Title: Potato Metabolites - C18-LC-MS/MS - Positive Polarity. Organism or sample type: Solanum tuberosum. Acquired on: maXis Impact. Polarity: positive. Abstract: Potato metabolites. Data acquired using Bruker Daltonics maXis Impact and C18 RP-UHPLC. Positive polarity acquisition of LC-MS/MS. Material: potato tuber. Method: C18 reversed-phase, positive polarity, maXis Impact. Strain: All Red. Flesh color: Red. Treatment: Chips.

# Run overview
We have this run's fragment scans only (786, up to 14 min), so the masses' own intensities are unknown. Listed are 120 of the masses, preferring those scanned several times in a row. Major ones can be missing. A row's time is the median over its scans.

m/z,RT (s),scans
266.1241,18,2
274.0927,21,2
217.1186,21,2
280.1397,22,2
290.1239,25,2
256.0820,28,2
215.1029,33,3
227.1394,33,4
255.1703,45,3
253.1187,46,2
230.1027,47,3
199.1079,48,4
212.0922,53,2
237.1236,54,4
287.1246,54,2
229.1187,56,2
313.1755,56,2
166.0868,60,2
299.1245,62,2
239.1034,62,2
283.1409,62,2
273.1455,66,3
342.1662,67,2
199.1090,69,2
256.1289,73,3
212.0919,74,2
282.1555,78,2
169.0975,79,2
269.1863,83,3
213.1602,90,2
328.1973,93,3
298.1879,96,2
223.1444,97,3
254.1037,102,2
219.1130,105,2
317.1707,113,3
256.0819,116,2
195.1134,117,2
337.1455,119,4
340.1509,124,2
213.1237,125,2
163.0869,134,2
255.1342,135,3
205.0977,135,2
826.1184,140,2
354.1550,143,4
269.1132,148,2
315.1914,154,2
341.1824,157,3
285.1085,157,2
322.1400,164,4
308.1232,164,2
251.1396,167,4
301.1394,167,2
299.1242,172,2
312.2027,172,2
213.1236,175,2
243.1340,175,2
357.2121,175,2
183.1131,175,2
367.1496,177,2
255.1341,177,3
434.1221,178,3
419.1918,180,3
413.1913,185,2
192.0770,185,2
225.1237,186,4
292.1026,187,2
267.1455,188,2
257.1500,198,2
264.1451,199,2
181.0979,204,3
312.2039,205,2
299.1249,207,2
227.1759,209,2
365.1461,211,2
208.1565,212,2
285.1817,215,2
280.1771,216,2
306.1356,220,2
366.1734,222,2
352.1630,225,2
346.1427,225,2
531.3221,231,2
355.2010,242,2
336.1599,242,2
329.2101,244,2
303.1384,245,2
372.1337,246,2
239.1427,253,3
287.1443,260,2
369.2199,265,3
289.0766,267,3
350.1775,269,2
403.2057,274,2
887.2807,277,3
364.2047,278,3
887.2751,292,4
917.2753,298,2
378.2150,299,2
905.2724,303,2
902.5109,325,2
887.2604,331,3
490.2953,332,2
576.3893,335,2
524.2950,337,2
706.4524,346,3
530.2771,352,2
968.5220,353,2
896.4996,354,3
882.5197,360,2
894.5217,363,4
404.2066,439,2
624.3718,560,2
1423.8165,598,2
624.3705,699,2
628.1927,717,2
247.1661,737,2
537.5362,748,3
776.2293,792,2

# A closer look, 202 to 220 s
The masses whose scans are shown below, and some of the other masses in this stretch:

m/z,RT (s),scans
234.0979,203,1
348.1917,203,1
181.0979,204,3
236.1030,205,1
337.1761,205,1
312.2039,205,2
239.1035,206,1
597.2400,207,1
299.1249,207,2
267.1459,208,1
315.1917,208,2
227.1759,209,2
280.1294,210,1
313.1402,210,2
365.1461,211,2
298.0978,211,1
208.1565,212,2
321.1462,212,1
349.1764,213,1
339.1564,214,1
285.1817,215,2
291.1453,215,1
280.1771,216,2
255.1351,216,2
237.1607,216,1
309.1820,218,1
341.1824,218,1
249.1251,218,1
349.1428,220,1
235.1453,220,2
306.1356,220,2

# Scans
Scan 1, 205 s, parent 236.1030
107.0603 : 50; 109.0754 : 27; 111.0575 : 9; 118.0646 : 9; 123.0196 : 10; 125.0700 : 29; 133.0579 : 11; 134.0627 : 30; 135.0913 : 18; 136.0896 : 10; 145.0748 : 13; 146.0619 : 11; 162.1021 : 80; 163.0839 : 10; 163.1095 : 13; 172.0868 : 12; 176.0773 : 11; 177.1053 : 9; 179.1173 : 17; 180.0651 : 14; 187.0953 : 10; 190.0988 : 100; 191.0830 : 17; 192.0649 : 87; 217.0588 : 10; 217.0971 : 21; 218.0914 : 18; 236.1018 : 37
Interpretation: Likely formula C11H13N3O3 ([M+H]+, ion C11H14N3O3+).
Peak assignments:
  236.1018: C11H14N3O3+ precursor
  218.0914: C11H12N3O2+ (loss of H2O)
  192.0649: C10H10NO3+ (loss of CH4N2)
  190.0988: C10H12N3O+ (loss of CH2O2)
  180.0651: C9H10NO3+ (loss of C2H4N2)
  172.0868: C10H10N3+ (loss of CH2O2 + H2O)
  163.1095: C9H13N3+•
  162.1021: C9H12N3+ (loss of C2H2O3)
  145.0748: C9H9N2+ (loss of C2H5NO3)
  135.0913: C8H11N2+
  125.0700: C6H9N2O+
  123.0196: C5H3N2O2+
  118.0646: C8H8N+
  109.0754: C6H9N2+
  107.0603: C6H7N2+

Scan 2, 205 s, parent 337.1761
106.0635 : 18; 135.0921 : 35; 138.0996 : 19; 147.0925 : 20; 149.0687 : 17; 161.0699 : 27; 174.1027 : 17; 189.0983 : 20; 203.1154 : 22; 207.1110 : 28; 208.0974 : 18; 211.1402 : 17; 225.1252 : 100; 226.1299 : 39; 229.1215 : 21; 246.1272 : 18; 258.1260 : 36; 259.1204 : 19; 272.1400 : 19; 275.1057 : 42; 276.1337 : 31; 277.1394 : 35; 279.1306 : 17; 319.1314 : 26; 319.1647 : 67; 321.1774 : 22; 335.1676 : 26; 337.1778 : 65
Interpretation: Mass differences fit H2O to 319.1647.

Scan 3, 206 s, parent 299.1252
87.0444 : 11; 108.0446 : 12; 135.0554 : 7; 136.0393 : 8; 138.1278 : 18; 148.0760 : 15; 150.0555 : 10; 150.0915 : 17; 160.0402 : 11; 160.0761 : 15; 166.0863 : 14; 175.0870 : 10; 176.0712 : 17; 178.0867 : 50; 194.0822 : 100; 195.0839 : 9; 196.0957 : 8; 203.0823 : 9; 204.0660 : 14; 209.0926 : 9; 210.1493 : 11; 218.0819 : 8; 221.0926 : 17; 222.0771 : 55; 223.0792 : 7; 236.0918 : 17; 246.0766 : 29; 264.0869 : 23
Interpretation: Ion formula probably C13H19N2O6+.
Peak assignments:
  264.0869: C13H14NO5+ (loss of H2O + NH3)
  246.0766: C13H12NO4+ (loss of 2 H2O + NH3)
  236.0918: C12H14NO4+ (loss of CH5NO2)
  222.0771: C11H12NO4+ (loss of C2H7NO2)
  221.0926: C11H13N2O3+ (loss of C2H6O3)
  218.0819: C12H12NO3+
  209.0926: C10H13N2O3+ (loss of C3H6O3)
  204.0660: C11H10NO3+
  203.0823: C11H11N2O2+
  196.0957: C10H14NO3+
  194.0822: C10H12NO3+
  178.0867: C10H12NO2+
  176.0712: C10H10NO2+
  175.0870: C10H11N2O+
  166.0863: C9H12NO2+
  160.0761: C10H10NO+
  160.0402: C9H6NO2+
  150.0915: C9H12NO+
  150.0555: C8H8NO2+
  148.0760: C9H10NO+
  138.1278: C9H16N+
  136.0393: C7H6NO2+
  135.0554: C7H7N2O+
  108.0446: C6H6NO+
  87.0444: C4H7O2+

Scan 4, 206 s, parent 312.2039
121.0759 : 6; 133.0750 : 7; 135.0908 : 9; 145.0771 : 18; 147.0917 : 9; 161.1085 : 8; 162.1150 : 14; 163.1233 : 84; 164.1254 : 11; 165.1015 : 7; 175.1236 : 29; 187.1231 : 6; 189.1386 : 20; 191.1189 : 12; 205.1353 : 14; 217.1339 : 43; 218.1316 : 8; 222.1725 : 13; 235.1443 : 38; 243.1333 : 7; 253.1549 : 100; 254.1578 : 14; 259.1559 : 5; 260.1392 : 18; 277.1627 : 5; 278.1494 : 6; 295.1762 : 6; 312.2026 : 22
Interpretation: Ion formula probably C14H26N5O3+.
Peak assignments:
  312.2026: C14H26N5O3+ precursor
  295.1762: C14H23N4O3+ (loss of NH3)
  259.1559: C14H19N4O+ (loss of 2 H2O + NH3)
  253.1549: C13H21N2O3+ (loss of CH5N3)
  235.1443: C13H19N2O2+ (loss of CH7N3O)
  217.1339: C13H17N2O+
  191.1189: C11H15N2O+
  189.1386: C12H17N2+
  187.1231: C12H15N2+
  175.1236: C11H15N2+
  165.1015: C9H13N2O+
  163.1233: C10H15N2+
  162.1150: C10H14N2+•
  161.1085: C10H13N2+
  147.0917: C9H11N2+
  145.0771: C9H9N2+
  135.0908: C8H11N2+
  133.0750: C8H9N2+
  121.0759: C7H9N2+

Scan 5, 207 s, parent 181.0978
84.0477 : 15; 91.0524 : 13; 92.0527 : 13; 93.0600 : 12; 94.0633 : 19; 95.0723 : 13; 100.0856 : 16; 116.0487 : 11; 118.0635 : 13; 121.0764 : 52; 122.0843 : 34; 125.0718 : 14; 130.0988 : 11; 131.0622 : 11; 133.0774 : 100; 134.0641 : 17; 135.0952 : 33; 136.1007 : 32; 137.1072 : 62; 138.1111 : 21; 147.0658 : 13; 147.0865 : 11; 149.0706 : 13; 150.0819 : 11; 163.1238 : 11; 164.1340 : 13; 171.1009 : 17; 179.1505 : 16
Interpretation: Composition C9H13N2O2+; not identified further.

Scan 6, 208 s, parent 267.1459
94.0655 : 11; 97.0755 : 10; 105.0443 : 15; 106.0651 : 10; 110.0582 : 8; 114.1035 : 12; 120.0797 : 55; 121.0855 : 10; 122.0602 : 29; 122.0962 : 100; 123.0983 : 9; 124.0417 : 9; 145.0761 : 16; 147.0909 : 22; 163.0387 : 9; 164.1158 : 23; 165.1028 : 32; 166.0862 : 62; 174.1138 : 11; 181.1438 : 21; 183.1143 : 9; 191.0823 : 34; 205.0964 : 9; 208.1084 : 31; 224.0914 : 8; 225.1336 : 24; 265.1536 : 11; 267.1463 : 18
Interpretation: Likely formula C12H18N4O3 ([M+H]+, ion C12H19N4O3+).
Peak assignments:
  267.1463: C12H19N4O3+ precursor
  225.1336: C10H17N4O2+ (loss of C2H2O)
  208.1084: C10H14N3O2+ (loss of C2H5NO)
  205.0964: C11H13N2O2+ (loss of CH6N2O)
  191.0823: C10H11N2O2+ (loss of C2H8N2O)
  181.1438: C9H17N4+ (loss of C3H2O3)
  174.1138: C11H14N2+•
  166.0862: C9H12NO2+
  165.1028: C9H13N2O+
  163.0387: C9H7O3+
  147.0909: C9H11N2+
  145.0761: C9H9N2+
  122.0962: C8H12N+
  122.0602: C7H8NO+
  120.0797: C8H10N+
  106.0651: C7H8N+
  105.0443: C6H5N2+
  97.0755: C5H9N2+
  94.0655: C6H8N+

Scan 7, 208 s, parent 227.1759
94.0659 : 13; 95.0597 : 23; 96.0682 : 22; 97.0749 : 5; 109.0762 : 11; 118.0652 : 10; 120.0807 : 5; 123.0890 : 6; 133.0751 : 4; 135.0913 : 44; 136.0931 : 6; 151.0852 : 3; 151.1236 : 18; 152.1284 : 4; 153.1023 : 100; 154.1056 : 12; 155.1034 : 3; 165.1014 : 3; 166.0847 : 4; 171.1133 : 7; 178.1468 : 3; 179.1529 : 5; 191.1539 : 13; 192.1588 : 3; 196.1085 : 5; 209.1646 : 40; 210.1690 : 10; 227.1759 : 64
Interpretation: Composition C12H23N2O2+; not identified further. Likely class: Azoles.
Peak assignments:
  227.1759: C12H23N2O2+ precursor
  209.1646: C12H21N2O+ (loss of H2O)
  191.1539: C12H19N2+ (loss of 2 H2O)
  179.1529: C11H19N2+ (loss of CH4O2)
  171.1133: C8H15N2O2+ (loss of C4H8)
  153.1023: C8H13N2O+ (loss of C4H10O)
  151.1236: C9H15N2+ (loss of C3H8O2)
  120.0807: C8H10N+
  118.0652: C8H8N+
  109.0762: C6H9N2+
  97.0749: C5H9N2+
  95.0597: C5H7N2+
  94.0659: C6H8N+

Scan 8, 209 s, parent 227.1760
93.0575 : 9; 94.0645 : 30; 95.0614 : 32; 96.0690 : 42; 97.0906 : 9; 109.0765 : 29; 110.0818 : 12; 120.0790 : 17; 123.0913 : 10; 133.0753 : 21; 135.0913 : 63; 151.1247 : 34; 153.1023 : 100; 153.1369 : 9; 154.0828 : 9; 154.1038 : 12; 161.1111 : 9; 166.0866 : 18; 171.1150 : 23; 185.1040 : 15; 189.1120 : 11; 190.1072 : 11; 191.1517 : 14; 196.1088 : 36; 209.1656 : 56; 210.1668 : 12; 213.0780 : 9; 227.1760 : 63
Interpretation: Composition C12H23N2O2+; not identified further. This scan alone may not settle the call.

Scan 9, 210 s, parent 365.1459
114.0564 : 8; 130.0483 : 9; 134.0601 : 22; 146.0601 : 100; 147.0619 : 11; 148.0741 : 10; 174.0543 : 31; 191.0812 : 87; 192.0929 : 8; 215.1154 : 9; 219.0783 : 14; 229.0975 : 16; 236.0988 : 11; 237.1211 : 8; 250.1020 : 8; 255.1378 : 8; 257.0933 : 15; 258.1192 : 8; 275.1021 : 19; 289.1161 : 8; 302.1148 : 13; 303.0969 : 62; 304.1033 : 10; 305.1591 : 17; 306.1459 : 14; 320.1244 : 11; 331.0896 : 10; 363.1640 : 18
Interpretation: Ion formula probably C16H21N4O6+.
Peak assignments:
  320.1244: C15H18N3O5+ (loss of CH3NO)
  306.1459: C15H20N3O4+ (loss of CHNO2)
  303.0969: C15H15N2O5+ (loss of CH6N2O)
  302.1148: C15H16N3O4+ (loss of CH5NO2)
  275.1021: C14H15N2O4+ (loss of C2H6N2O2)
  257.0933: C14H13N2O3+
  250.1020: C8H16N3O6+
  229.0975: C13H13N2O2+
  219.0783: C14H9N3+•
  191.0812: C10H11N2O2+
  174.0543: C10H8NO2+
  146.0601: C9H8NO+
  134.0601: C8H8NO+
Structure candidates for C16H20N4O6 [M+H]+, most likely first:
  NC(=O)C(CCC(=O)O)NC(=O)C(CC(=O)c1ccccc1N)NC=O (in silico) 10%
  none of these 90%

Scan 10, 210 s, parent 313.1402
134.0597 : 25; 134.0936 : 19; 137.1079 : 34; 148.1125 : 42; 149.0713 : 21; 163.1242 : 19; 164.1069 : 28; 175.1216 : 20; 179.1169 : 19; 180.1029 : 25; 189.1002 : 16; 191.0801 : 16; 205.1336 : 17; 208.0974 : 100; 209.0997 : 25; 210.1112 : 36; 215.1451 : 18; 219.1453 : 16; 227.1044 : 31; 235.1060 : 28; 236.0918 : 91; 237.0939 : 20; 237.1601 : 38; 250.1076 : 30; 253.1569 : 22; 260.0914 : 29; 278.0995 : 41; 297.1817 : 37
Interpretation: Formula candidates: C14H21N2O6+, score 0.09. Mass differences fit C6H8O6 to 137.1079. Small ions: 148.1125 C10H14N+, 137.1079 C8H13N2+.

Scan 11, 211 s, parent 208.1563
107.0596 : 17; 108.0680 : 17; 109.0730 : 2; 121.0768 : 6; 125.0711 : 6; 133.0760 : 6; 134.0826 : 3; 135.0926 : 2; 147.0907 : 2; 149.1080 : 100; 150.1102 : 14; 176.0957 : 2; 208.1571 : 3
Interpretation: Likely formula C10H17N5 ([M+H]+, ion C10H18N5+).
Peak assignments:
  208.1571: C10H18N5+ precursor
  149.1080: C9H13N2+ (loss of CH5N3)
  133.0760: C8H9N2+ (loss of C2H9N3)
  121.0768: C7H9N2+ (loss of C3H9N3)
  108.0680: C6H8N2+•
  107.0596: C6H7N2+

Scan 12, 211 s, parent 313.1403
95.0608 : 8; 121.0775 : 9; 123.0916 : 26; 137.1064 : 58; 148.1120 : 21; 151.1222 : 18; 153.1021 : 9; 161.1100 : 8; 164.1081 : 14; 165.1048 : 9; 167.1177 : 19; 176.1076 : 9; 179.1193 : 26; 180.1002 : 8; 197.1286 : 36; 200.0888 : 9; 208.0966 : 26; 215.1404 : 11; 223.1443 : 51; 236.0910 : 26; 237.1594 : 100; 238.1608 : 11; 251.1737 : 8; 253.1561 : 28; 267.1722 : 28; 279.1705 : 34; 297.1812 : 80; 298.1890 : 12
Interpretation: Small ions: 164.1081 C10H14NO+, 148.1120 C10H14N+, 123.0916 C7H11N2+, 95.0608 C5H7N2+.

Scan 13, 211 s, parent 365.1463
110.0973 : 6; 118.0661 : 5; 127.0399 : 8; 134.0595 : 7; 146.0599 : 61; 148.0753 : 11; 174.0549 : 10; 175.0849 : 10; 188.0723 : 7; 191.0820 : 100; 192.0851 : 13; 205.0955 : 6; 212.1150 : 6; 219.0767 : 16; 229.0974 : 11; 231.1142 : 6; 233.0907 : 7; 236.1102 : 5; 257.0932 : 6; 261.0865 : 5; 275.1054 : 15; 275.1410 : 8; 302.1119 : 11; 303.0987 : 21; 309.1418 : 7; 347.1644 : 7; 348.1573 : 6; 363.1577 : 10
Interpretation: Small ions: 118.0661 C8H8N+, 110.0973 C7H12N+.

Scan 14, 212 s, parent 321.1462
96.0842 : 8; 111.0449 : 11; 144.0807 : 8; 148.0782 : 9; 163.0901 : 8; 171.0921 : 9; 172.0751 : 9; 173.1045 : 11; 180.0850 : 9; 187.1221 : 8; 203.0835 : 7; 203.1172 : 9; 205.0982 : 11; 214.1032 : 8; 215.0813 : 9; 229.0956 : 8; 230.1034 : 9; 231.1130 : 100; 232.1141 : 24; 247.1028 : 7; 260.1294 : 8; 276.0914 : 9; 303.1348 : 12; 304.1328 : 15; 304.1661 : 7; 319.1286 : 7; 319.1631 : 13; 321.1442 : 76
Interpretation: Formula candidates: C13H25N2O5S+, score 0.18. Mass differences fit H2O to 303.1348. Small ions: 144.0807 C10H10N+, 111.0449 C6H7O2+.

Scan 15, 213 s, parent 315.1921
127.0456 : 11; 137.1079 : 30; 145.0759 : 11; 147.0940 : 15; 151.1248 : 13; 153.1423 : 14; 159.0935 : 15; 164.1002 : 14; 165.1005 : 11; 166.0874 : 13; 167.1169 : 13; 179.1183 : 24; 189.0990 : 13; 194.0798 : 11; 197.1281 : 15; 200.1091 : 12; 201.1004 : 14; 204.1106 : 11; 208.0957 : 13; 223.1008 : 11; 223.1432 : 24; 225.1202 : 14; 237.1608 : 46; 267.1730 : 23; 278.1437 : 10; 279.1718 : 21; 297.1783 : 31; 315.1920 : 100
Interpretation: Ion formula probably C15H27N2O5+. This scan alone may not settle the call.

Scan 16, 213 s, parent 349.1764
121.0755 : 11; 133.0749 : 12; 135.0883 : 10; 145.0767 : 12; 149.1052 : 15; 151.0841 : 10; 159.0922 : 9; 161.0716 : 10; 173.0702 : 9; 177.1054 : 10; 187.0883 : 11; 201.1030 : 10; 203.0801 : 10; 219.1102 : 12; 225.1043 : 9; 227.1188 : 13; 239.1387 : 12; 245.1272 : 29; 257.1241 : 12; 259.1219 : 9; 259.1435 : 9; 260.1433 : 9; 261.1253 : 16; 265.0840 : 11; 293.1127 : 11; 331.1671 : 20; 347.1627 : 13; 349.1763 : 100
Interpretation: Mass differences fit H2O to 331.1671, C4H8 to 293.1127. Small ions: 121.0755 C7H9N2+.

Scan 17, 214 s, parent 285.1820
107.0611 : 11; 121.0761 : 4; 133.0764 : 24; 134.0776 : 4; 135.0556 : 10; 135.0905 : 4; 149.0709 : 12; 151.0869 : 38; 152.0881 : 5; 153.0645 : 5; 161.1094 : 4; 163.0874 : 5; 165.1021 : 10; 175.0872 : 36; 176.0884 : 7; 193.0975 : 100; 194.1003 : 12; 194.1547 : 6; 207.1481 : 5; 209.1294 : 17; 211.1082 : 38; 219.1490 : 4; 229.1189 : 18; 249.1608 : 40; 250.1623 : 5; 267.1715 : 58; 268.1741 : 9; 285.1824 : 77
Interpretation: Ion formula probably C14H25N2O4+.
Peak assignments:
  285.1824: C14H25N2O4+ precursor
  267.1715: C14H23N2O3+ (loss of H2O)
  249.1608: C14H21N2O2+ (loss of 2 H2O)
  229.1189: C10H17N2O4+ (loss of C4H8)
  211.1082: C10H15N2O3+ (loss of C4H10O)
  209.1294: C11H17N2O2+ (loss of C3H8O2)
  207.1481: C12H19N2O+ (loss of C2H6O3)
  194.1547: C12H20NO+ (loss of C2H5NO3)
  165.1021: C9H13N2O+
  153.0645: C7H9N2O2+
  151.0869: C8H11N2O+
  149.0709: C8H9N2O+
  135.0556: C7H7N2O+
  133.0764: C8H9N2+
  107.0611: C6H7N2+

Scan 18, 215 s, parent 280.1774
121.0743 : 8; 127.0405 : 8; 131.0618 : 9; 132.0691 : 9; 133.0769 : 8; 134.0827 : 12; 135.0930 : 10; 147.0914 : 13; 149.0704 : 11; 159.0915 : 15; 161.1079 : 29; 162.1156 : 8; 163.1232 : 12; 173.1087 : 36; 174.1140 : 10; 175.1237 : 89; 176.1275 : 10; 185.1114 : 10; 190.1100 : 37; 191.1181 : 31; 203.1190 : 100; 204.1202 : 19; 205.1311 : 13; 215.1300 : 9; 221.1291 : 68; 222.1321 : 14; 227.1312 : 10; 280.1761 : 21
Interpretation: Small ions: 159.0915 C10H11N2+, 147.0914 C9H11N2+. Possible markers: 159.0915 (tryptophan immonium).

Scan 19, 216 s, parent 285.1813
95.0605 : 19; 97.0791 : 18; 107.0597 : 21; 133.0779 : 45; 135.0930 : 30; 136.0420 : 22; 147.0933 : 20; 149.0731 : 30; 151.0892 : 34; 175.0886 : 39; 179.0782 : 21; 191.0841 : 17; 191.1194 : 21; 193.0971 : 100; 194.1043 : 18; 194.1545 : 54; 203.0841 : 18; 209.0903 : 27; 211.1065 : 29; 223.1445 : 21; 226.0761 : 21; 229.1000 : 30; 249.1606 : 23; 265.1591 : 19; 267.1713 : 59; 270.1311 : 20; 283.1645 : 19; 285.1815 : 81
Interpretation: Ion formula probably C14H25N2O4+.

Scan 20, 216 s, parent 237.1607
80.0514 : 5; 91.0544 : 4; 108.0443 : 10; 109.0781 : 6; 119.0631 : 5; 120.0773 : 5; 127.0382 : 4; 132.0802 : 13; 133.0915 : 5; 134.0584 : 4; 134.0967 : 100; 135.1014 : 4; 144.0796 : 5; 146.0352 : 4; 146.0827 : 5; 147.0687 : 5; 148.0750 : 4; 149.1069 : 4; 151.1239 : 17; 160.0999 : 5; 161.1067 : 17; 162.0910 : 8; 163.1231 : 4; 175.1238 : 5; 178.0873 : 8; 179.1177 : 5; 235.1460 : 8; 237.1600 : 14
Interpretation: Formula candidates: C13H21N2O2+, score 0.19. Small ions: 161.1067 C10H13N2+, 151.1239 C9H15N2+, 134.0967 C9H12N+, 132.0802 C9H10N+.

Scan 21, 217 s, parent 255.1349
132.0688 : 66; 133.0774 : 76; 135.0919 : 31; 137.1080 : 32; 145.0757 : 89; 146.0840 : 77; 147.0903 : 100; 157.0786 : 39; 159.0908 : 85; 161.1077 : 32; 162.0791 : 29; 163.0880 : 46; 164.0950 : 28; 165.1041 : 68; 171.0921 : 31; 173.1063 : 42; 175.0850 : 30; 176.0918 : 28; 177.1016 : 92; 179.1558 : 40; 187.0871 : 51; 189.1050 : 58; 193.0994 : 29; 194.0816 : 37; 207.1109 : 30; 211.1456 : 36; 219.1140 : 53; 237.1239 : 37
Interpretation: Likely formula C12H18N2O4 ([M+H]+, ion C12H19N2O4+).
Peak assignments:
  237.1239: C12H17N2O3+ (loss of H2O)
  219.1140: C12H15N2O2+ (loss of 2 H2O)
  194.0816: C10H12NO3+ (loss of C2H7NO)
  187.0871: C11H11N2O+
  177.1016: C10H13N2O+ (loss of C2H6O3)
  176.0918: C7H14NO4+ (loss of C5H5N)
  173.1063: C11H13N2+
  171.0921: C11H11N2+
  164.0950: C9H12N2O+•
  162.0791: C9H10N2O+•
  161.1077: C10H13N2+ (loss of C2H6O4)
  159.0908: C10H11N2+
  147.0903: C9H11N2+
  146.0840: C9H10N2+•
  145.0757: C9H9N2+
  137.1080: C8H13N2+
  135.0919: C8H11N2+
  132.0688: C8H8N2+•

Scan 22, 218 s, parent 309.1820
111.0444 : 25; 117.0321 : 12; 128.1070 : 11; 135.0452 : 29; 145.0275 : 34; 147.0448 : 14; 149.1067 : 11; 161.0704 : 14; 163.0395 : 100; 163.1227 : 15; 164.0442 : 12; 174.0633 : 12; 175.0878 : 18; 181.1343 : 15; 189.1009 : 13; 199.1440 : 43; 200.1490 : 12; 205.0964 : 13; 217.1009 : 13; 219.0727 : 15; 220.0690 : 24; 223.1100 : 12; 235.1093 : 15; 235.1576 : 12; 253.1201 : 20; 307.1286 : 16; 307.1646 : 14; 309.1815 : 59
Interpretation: Formula candidates: C16H25N2O4+, score 0.11. Mass differences fit C4H8 to 253.1201, C6H10O4 to 163.1227. Small ions: 163.1227 C10H15N2+.

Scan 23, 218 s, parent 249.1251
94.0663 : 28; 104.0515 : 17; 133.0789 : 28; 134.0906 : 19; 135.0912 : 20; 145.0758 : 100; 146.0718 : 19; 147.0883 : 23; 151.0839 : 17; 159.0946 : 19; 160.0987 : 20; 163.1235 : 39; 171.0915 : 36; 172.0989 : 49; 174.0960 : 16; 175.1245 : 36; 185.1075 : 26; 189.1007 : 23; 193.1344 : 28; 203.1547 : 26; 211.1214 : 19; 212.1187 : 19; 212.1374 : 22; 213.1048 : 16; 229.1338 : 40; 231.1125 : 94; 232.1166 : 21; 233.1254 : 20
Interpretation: Ion formula probably C13H17N2O3+. This scan alone may not settle the call.
Peak assignments:
  231.1125: C13H15N2O2+ (loss of H2O)
  193.1344: C11H17N2O+ (loss of C2O2)
  189.1007: C11H13N2O+ (loss of C2H4O2)
  185.1075: C12H13N2+ (loss of CH2O2 + H2O)
  172.0989: C11H12N2+•
  171.0915: C11H11N2+ (loss of C2H6O3)
  163.1235: C10H15N2+ (loss of C3H2O3)
  160.0987: C10H12N2+•
  146.0718: C10H10O+•
  145.0758: C9H9N2+
  135.0912: C8H11N2+
  94.0663: C6H8N+
Structure candidates for C13H16N2O3 [M+H]+, most likely first:
  (4-methyl-3-oxo-1-phenylpyrazolidin-4-yl)methyl acetate, CC(=O)OCC1(C)CN(c2ccccc2)NC1=O 12%
  none of these 88%

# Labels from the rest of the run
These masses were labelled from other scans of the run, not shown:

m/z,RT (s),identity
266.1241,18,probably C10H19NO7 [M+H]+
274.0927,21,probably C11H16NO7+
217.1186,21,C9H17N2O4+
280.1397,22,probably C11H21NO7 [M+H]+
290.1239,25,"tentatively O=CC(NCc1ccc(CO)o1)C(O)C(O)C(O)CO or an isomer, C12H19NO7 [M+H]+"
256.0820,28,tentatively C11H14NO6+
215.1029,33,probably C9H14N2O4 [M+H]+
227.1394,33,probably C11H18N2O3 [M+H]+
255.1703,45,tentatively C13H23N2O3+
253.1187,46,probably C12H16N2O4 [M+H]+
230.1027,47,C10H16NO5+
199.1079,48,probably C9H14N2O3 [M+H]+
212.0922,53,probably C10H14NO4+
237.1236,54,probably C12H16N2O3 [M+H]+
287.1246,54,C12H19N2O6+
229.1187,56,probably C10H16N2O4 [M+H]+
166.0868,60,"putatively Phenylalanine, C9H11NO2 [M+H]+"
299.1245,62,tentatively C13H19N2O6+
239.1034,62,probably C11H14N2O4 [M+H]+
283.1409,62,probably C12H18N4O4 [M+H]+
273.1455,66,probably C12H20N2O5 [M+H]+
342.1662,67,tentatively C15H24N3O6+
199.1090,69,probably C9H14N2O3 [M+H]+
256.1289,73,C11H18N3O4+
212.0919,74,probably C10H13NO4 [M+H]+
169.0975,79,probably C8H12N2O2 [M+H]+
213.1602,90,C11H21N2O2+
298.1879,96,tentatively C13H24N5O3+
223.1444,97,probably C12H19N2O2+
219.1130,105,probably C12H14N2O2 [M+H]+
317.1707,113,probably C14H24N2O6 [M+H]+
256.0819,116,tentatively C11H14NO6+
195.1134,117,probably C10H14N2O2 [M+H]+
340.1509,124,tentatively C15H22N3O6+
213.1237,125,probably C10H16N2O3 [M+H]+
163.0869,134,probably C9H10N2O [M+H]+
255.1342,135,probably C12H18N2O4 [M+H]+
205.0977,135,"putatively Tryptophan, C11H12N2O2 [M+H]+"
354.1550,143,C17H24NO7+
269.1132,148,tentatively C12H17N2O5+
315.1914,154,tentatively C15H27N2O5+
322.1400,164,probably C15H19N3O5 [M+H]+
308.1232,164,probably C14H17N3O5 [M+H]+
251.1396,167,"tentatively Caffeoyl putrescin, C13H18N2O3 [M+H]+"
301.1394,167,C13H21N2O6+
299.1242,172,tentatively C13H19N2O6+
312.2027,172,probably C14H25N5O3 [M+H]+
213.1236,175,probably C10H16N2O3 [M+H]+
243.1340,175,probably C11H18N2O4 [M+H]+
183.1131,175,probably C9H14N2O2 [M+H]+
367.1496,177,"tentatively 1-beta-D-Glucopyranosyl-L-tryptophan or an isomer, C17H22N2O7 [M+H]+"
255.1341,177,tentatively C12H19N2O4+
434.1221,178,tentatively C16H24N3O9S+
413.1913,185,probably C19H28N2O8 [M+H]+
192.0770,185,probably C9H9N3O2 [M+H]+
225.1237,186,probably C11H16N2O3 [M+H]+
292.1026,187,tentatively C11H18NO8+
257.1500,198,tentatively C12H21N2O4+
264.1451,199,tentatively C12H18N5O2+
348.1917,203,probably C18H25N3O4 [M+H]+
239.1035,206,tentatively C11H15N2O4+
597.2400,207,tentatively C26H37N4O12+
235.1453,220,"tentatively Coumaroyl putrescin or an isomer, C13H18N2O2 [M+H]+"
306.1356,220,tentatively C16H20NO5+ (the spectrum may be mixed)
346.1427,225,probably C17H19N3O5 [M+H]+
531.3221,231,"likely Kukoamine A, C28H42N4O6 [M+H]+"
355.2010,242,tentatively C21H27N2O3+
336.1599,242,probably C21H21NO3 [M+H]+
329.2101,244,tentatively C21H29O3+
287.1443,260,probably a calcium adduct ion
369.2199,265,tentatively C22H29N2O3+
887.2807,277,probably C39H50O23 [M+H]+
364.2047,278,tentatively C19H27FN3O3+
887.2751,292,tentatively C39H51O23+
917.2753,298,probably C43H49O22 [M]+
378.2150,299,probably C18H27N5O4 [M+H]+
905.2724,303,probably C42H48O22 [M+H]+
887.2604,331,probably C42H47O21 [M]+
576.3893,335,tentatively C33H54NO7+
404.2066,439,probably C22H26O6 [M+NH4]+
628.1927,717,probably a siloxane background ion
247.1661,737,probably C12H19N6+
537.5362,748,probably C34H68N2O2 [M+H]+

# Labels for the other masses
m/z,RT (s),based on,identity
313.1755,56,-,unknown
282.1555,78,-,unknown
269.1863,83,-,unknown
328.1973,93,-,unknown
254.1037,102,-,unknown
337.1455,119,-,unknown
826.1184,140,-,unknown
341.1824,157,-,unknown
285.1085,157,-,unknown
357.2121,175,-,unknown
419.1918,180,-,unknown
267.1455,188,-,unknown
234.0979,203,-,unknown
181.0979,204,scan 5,probably C9H13N2O2+
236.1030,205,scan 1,probably C11H13N3O3 [M+H]+
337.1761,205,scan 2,unknown
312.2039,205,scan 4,tentatively C14H26N5O3+
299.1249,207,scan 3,tentatively C13H19N2O6+
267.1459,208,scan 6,probably C12H18N4O3 [M+H]+
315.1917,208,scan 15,tentatively C15H27N2O5+
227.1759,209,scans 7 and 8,C12H23N2O2+
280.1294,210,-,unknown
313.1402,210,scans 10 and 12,unknown
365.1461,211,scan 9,tentatively C16H21N4O6+
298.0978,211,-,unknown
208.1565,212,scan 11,probably C10H17N5 [M+H]+
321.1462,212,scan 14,unknown
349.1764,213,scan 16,unknown
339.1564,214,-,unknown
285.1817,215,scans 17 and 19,tentatively C14H25N2O4+
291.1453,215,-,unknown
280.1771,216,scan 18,unknown
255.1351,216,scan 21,probably C12H18N2O4 [M+H]+
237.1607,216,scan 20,unknown
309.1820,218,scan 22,unknown
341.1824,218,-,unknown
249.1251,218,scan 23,tentatively C13H17N2O3+
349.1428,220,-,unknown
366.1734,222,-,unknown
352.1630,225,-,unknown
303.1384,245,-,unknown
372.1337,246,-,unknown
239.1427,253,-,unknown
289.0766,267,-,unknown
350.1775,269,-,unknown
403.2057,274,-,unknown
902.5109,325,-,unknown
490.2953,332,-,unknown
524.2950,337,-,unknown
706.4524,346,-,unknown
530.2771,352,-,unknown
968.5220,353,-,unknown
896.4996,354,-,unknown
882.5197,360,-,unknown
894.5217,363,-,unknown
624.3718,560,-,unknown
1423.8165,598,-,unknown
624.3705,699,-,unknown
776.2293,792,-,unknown